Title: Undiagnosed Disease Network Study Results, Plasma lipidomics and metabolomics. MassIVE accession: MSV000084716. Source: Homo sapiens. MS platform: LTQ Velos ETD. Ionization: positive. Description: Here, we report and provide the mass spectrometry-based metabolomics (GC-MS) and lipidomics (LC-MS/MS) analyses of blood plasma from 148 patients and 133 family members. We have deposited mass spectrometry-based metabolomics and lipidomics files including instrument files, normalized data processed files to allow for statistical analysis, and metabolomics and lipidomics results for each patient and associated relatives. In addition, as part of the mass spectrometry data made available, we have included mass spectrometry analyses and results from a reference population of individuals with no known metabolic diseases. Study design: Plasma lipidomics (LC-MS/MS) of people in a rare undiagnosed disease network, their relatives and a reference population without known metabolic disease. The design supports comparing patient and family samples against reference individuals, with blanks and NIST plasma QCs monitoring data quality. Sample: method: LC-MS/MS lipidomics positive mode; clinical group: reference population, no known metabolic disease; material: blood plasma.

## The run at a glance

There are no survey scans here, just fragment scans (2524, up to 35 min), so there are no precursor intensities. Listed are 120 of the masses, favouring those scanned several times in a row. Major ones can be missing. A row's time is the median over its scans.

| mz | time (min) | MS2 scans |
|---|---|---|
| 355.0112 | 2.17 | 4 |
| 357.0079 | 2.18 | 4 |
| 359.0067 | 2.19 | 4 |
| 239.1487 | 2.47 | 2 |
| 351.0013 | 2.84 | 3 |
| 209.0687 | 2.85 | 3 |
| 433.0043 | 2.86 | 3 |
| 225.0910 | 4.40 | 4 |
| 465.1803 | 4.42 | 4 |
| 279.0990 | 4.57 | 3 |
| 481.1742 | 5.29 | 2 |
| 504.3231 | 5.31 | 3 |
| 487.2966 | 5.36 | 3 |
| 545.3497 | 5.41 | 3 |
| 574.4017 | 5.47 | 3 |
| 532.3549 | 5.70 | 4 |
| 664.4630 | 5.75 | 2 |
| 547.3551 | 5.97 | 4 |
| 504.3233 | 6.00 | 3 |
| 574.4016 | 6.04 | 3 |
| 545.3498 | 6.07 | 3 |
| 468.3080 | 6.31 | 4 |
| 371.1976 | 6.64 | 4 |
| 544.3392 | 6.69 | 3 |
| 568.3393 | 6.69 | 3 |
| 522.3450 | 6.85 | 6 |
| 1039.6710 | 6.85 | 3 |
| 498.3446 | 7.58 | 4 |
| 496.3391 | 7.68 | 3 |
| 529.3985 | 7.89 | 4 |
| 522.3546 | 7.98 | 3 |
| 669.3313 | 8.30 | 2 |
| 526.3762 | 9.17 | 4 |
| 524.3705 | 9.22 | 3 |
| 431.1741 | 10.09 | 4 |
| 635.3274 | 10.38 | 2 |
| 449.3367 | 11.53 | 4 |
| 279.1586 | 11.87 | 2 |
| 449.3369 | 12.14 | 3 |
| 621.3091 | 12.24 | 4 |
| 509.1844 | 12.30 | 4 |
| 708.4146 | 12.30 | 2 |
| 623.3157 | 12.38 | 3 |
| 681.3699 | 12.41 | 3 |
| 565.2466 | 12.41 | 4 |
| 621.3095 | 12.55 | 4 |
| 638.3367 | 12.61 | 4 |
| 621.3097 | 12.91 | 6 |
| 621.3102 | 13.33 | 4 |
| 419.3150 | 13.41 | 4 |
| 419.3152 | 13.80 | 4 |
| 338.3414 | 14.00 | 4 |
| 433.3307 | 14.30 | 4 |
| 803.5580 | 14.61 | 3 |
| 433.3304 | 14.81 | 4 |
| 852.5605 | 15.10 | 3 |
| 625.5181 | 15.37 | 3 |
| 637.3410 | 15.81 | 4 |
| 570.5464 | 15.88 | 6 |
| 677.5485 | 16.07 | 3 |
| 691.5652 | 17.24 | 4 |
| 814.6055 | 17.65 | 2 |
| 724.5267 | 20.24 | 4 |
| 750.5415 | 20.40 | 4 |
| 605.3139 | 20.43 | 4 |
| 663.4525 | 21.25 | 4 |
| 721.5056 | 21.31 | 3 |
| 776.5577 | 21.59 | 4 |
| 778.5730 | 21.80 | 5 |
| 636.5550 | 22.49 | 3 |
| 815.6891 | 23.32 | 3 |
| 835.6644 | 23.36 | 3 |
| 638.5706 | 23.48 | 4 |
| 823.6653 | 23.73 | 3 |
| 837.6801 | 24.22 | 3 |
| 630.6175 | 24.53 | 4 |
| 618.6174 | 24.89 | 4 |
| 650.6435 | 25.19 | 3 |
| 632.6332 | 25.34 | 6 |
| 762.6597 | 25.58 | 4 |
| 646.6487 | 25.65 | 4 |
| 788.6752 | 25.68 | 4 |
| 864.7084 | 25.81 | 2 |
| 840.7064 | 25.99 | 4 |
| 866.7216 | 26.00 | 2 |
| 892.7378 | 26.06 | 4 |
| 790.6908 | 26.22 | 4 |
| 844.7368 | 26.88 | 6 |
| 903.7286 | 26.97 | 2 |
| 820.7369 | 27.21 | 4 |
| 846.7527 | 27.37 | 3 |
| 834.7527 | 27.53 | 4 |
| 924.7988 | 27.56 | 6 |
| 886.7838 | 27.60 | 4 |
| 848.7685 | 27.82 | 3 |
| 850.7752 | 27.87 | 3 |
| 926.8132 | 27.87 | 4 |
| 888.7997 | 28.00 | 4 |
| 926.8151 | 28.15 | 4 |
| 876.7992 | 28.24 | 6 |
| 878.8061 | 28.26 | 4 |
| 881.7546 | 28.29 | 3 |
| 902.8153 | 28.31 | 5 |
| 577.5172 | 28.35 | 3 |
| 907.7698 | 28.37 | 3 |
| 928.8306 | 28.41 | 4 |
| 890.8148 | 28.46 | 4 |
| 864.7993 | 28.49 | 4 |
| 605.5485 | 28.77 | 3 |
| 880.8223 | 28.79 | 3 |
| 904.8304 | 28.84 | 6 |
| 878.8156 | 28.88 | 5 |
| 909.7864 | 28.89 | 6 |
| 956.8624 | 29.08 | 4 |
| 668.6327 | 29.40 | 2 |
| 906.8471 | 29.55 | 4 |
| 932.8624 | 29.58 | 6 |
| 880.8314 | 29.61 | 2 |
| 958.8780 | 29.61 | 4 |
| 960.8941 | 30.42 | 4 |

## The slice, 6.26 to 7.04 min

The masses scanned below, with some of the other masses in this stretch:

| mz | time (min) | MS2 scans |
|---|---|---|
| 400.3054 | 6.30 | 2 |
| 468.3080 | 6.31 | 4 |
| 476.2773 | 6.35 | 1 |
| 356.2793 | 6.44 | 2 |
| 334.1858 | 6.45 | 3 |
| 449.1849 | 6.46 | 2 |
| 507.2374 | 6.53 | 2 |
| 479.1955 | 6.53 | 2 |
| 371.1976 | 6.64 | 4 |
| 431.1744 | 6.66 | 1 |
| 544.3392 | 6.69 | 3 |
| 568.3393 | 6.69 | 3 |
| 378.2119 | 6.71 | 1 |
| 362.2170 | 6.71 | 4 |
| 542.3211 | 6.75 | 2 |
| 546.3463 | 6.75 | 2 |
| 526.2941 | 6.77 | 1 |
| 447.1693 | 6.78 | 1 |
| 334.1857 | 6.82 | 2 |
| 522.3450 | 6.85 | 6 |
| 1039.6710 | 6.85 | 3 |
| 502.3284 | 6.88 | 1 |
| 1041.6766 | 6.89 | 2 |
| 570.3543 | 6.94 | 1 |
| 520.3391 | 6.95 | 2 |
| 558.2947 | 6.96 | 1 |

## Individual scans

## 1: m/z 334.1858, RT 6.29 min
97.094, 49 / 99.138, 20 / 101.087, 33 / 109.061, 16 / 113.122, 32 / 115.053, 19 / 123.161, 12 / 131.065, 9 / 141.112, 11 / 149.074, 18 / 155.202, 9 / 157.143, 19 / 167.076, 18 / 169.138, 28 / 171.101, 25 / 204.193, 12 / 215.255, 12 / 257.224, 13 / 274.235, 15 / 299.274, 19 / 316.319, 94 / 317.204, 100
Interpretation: The ion is C15H28NO7+. This scan alone may not settle the call. Some main peaks are unassigned, so the spectrum may be mixed.

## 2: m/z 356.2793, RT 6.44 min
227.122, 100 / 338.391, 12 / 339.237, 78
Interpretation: Ion formula probably C20H38NO4+. This scan alone may not settle the call. Some main peaks are unassigned, so the spectrum may be mixed.

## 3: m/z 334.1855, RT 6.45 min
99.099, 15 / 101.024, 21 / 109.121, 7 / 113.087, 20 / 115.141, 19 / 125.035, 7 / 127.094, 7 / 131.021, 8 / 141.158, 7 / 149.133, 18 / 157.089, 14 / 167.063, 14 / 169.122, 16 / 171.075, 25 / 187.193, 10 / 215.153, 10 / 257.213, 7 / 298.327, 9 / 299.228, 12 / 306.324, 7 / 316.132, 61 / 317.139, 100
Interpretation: The ion is C15H28NO7+. This scan alone may not settle the call.

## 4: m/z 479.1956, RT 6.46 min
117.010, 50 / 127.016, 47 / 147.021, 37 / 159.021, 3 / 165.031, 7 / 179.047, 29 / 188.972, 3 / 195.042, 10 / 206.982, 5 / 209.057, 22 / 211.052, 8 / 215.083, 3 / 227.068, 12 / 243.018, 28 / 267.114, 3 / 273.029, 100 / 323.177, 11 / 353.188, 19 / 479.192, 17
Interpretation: C21H37O8P2+; most likely C21H36O8P2 as [M+H]+. No structure assigned.
Ranked candidates for C21H36O8P2 [M+H]+:
COP(=O)(OC)OCC1(CO)COP(Oc2ccc(C(C)(C)C)cc2C(C)(C)C)OC1 (in silico) (13%)
something else (87%)
Peak assignments:
479.192: C21H37O8P2+ (precursor)
353.188: C19H30O4P+
323.177: C18H28O3P+
273.029: C7H15O7P2+
243.018: C6H13O6P2+
211.052: C10H12O3P+
209.057: C7H14O5P+
206.982: C2H9O7P2+
195.042: C6H12O5P+
179.047: C6H12O4P+
165.031: C5H10O4P+
147.021: C5H8O3P+
127.016: C2H8O4P+

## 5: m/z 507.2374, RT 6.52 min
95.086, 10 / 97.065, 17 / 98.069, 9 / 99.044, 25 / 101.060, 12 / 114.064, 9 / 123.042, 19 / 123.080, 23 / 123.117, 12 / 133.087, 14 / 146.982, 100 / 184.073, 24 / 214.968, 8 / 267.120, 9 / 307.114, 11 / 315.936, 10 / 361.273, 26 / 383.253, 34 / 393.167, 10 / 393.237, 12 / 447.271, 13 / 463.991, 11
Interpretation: Fragments with one fitting formula: 123.117 C9H15+, 123.080 C8H11O+, 101.060 C5H9O2+, 97.065 C6H9O+, 95.086 C7H11+. No formula scored well. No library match.

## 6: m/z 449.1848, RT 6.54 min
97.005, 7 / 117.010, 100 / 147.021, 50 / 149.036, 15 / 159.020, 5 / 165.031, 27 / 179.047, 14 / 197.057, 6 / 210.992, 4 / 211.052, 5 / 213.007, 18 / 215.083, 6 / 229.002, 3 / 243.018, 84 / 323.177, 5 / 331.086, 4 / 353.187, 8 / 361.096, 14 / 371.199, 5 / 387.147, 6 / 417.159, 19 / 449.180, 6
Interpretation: Ion formula probably C20H35O7P2+.
Peak assignments:
449.180: C20H35O7P2+ (precursor)
417.159: C19H31O6P2+
387.147: C18H29O5P2+
361.096: C15H23O6P2+
353.187: C19H30O4P+
323.177: C18H28O3P+
243.018: C6H13O6P2+
215.083: C10H16O3P+
213.007: C5H11O5P2+
211.052: C10H12O3P+
210.992: C5H9O5P2+
179.047: C6H12O4P+
165.031: C5H10O4P+
159.020: C6H8O3P+
149.036: C5H10O3P+
147.021: C5H8O3P+
97.005: CH6O3P+

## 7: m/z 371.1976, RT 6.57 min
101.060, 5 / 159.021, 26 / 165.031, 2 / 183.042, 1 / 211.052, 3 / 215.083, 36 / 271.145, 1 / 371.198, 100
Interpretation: Likely metal adduct ion.

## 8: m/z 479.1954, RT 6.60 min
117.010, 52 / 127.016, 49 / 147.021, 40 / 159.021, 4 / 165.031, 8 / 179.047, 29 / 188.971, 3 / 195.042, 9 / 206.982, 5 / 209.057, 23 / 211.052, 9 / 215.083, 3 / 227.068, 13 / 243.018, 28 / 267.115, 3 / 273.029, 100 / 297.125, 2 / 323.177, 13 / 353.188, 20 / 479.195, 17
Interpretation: C21H37O8P2+; most likely C21H36O8P2 as [M+H]+. No structure assigned.
Ranked candidates for C21H36O8P2 [M+H]+:
COP(=O)(OC)OCC1(CO)COP(Oc2ccc(C(C)(C)C)cc2C(C)(C)C)OC1 (in silico) (13%)
something else (87%)
Peak assignments:
479.195: C21H37O8P2+ (precursor)
353.188: C19H30O4P+
323.177: C18H28O3P+
273.029: C7H15O7P2+
243.018: C6H13O6P2+
211.052: C10H12O3P+
209.057: C7H14O5P+
206.982: C2H9O7P2+
195.042: C6H12O5P+
179.047: C6H12O4P+
165.031: C5H10O4P+
159.021: C6H8O3P+
147.021: C5H8O3P+
127.016: C2H8O4P+

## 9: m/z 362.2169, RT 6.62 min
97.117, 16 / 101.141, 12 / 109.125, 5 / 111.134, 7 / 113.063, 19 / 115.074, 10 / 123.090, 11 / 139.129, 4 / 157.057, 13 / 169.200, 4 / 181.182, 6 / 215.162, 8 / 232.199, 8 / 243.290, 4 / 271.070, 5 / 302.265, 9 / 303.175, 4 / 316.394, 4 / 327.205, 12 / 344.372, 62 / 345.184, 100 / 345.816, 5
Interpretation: The ion is C17H32NO7+. This scan alone may not settle the call.

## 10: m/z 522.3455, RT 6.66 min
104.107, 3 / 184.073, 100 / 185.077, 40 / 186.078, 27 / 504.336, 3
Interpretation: Tentatively the lipid LPC 18:2 (C26H50NO7P, [M+H]+). What was isolated is the M+2 isotope of that ion.

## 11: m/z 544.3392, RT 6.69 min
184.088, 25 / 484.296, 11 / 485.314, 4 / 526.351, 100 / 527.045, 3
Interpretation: The ion is C28H51NO7P+. This scan alone may not settle the call. Some main peaks are unassigned, so the spectrum may be mixed.

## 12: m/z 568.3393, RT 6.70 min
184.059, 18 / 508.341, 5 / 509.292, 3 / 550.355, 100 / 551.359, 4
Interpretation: The ion is C30H51NO7P+. This scan alone may not settle the call. Some main peaks are unassigned, so the spectrum may be mixed.

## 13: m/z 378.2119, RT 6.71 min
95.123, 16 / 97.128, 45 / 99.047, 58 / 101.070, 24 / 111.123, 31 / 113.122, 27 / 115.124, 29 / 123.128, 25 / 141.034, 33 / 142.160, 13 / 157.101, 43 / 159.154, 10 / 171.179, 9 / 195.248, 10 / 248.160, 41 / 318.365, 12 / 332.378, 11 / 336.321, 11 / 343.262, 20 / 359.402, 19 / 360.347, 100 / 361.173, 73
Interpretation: Fragments with one fitting formula: 157.101 C12H13+, 142.160 C9H20N+, 115.124 C6H15N2+. No formula scored well. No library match.

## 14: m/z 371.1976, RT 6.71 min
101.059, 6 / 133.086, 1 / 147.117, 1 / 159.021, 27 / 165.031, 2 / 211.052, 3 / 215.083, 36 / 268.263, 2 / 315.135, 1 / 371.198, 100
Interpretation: Likely metal adduct ion.

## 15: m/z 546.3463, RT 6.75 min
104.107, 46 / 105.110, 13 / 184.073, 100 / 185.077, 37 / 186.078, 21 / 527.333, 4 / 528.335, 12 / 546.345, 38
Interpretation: Losses from the precursor: H2O to 528.335. Fragments with one fitting formula: 104.107 C5H14NO+. No formula scored well. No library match.

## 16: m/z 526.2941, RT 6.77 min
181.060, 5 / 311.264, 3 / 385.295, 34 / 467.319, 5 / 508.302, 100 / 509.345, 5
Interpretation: Ion formula probably C30H36N7O2+. This scan alone may not settle the call.

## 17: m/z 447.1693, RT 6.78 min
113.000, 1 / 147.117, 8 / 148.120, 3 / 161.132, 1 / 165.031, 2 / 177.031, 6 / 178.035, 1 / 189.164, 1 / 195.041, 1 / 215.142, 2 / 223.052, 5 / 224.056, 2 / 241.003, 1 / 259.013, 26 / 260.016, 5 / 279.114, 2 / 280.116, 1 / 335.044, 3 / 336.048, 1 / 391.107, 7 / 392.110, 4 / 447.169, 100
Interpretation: Losses from the precursor: C4H8 to 391.107. Fragments with one fitting formula: 147.117 C11H15+. No formula scored well. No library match.

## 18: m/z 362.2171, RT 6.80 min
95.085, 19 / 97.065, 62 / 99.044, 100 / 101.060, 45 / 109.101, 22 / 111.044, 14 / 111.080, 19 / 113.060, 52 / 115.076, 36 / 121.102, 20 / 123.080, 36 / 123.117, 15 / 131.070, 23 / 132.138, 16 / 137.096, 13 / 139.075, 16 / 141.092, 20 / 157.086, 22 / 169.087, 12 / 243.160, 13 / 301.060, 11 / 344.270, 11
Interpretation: C17H32NO7+; most likely C17H28O7 as [M+NH4]+. No structure assigned.
Peak assignments:
169.087: C9H13O3+
157.086: C8H13O3+
139.075: C8H11O2+
137.096: C9H13O+
131.070: C6H11O3+
123.117: C9H15+
123.080: C8H11O+
121.102: C9H13+
115.076: C6H11O2+
113.060: C6H9O2+
111.080: C7H11O+
111.044: C6H7O2+
109.101: C8H13+
101.060: C5H9O2+
99.044: C5H7O2+
97.065: C6H9O+
95.085: C7H11+

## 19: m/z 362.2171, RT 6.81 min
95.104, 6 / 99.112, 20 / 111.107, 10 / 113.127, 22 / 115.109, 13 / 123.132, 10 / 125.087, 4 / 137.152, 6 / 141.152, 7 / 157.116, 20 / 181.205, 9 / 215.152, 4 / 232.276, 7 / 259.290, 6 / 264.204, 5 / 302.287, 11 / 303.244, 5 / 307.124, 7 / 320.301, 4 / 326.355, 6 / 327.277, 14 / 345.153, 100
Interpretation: The ion is C17H32NO7+. This scan alone may not settle the call.

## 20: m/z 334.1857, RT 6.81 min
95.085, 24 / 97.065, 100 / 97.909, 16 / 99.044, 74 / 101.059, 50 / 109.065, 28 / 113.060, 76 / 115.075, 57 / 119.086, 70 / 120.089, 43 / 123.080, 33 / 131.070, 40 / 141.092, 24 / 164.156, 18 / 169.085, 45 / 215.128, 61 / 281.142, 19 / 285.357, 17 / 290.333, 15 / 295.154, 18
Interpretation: C15H28NO7+; most likely C15H24O7 as [M+NH4]+. No structure assigned. This scan alone may not settle the call.
Peak assignments:
215.128: C11H19O4+
169.085: C9H13O3+
141.092: C8H13O2+
131.070: C6H11O3+
123.080: C8H11O+
119.086: C9H11+
115.075: C6H11O2+
113.060: C6H9O2+
109.065: C7H9O+
101.059: C5H9O2+
99.044: C5H7O2+
97.065: C6H9O+
95.085: C7H11+

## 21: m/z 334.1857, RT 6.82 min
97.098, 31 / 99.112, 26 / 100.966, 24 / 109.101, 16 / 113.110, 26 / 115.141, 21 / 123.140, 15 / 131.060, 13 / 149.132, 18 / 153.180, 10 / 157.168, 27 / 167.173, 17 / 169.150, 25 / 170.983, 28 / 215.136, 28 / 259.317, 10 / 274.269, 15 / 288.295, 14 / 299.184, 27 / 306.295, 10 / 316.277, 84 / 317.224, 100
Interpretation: The ion is C15H28NO7+. This scan alone may not settle the call.

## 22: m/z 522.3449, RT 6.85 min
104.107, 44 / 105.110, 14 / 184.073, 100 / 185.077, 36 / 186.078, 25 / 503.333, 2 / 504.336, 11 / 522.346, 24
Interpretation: Tentatively the lipid LPC 18:2 (C26H50NO7P, [M+H]+). What was isolated is the M+2 isotope of that ion.

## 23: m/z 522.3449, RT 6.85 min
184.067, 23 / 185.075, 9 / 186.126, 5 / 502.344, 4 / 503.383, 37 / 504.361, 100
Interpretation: Ion formula probably C26H51NO7P+. What was isolated is the M+2 isotope of that ion.

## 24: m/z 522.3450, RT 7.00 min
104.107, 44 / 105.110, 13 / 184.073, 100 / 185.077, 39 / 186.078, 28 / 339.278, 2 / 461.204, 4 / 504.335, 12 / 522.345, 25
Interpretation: Losses from the precursor: H2O to 504.335. Fragments with one fitting formula: 104.107 C5H14NO+. No formula scored well. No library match.

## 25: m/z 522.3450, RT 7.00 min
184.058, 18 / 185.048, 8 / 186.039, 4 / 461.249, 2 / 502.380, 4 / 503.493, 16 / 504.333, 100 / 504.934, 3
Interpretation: Tentative formulas, best first: C26H52NO7S+ 0.49. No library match.

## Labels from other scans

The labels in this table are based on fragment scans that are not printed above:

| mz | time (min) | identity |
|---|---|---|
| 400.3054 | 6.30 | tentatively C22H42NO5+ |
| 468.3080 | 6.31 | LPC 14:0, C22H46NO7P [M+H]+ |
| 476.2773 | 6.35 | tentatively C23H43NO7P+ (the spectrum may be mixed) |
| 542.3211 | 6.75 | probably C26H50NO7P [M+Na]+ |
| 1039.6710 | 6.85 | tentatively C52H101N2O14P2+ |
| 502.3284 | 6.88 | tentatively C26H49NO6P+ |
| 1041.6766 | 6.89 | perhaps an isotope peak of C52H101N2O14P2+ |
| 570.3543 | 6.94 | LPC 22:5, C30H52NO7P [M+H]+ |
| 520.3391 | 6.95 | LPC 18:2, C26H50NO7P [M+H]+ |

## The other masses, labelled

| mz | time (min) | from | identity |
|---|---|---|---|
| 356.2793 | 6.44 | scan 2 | tentatively C20H38NO4+ (the spectrum may be mixed) |
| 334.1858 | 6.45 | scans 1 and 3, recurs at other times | probably C15H28NO7+ (the spectrum may be mixed) (perhaps background, or a peak's tail) |
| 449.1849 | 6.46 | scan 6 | tentatively C20H35O7P2+ |
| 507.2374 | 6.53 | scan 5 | not assigned |
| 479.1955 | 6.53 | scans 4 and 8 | probably C21H36O8P2 [M+H]+ |
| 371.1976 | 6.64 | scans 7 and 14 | probably a metal adduct ion |
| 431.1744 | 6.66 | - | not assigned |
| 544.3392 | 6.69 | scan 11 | probably C28H51NO7P+ (the spectrum may be mixed) |
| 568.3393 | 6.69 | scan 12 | probably C30H51NO7P+ (the spectrum may be mixed) |
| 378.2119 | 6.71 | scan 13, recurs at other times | not assigned (perhaps background, or a peak's tail) |
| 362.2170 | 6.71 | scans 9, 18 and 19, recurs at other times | probably C17H28O7 [M+NH4]+ (perhaps background, or a peak's tail) |
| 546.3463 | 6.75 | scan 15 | not assigned |
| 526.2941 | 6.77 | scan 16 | tentatively C30H36N7O2+ |
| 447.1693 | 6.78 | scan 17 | not assigned |
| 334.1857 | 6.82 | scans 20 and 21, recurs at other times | probably C15H24O7 [M+NH4]+ (perhaps background, or a peak's tail) |
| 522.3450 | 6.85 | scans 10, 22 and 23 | perhaps an isotope peak of C26H51NO7P+ |
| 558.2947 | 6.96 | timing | probably [M+K]+ of the molecule that gives 520.3391 (LPC 18:2) |

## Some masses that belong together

- At 6.95 min, 2 masses probably come from one molecule, LPC 18:2 (C26H50NO7P): 520.3391 [M+H]+ and 558.2947 [M+K]+.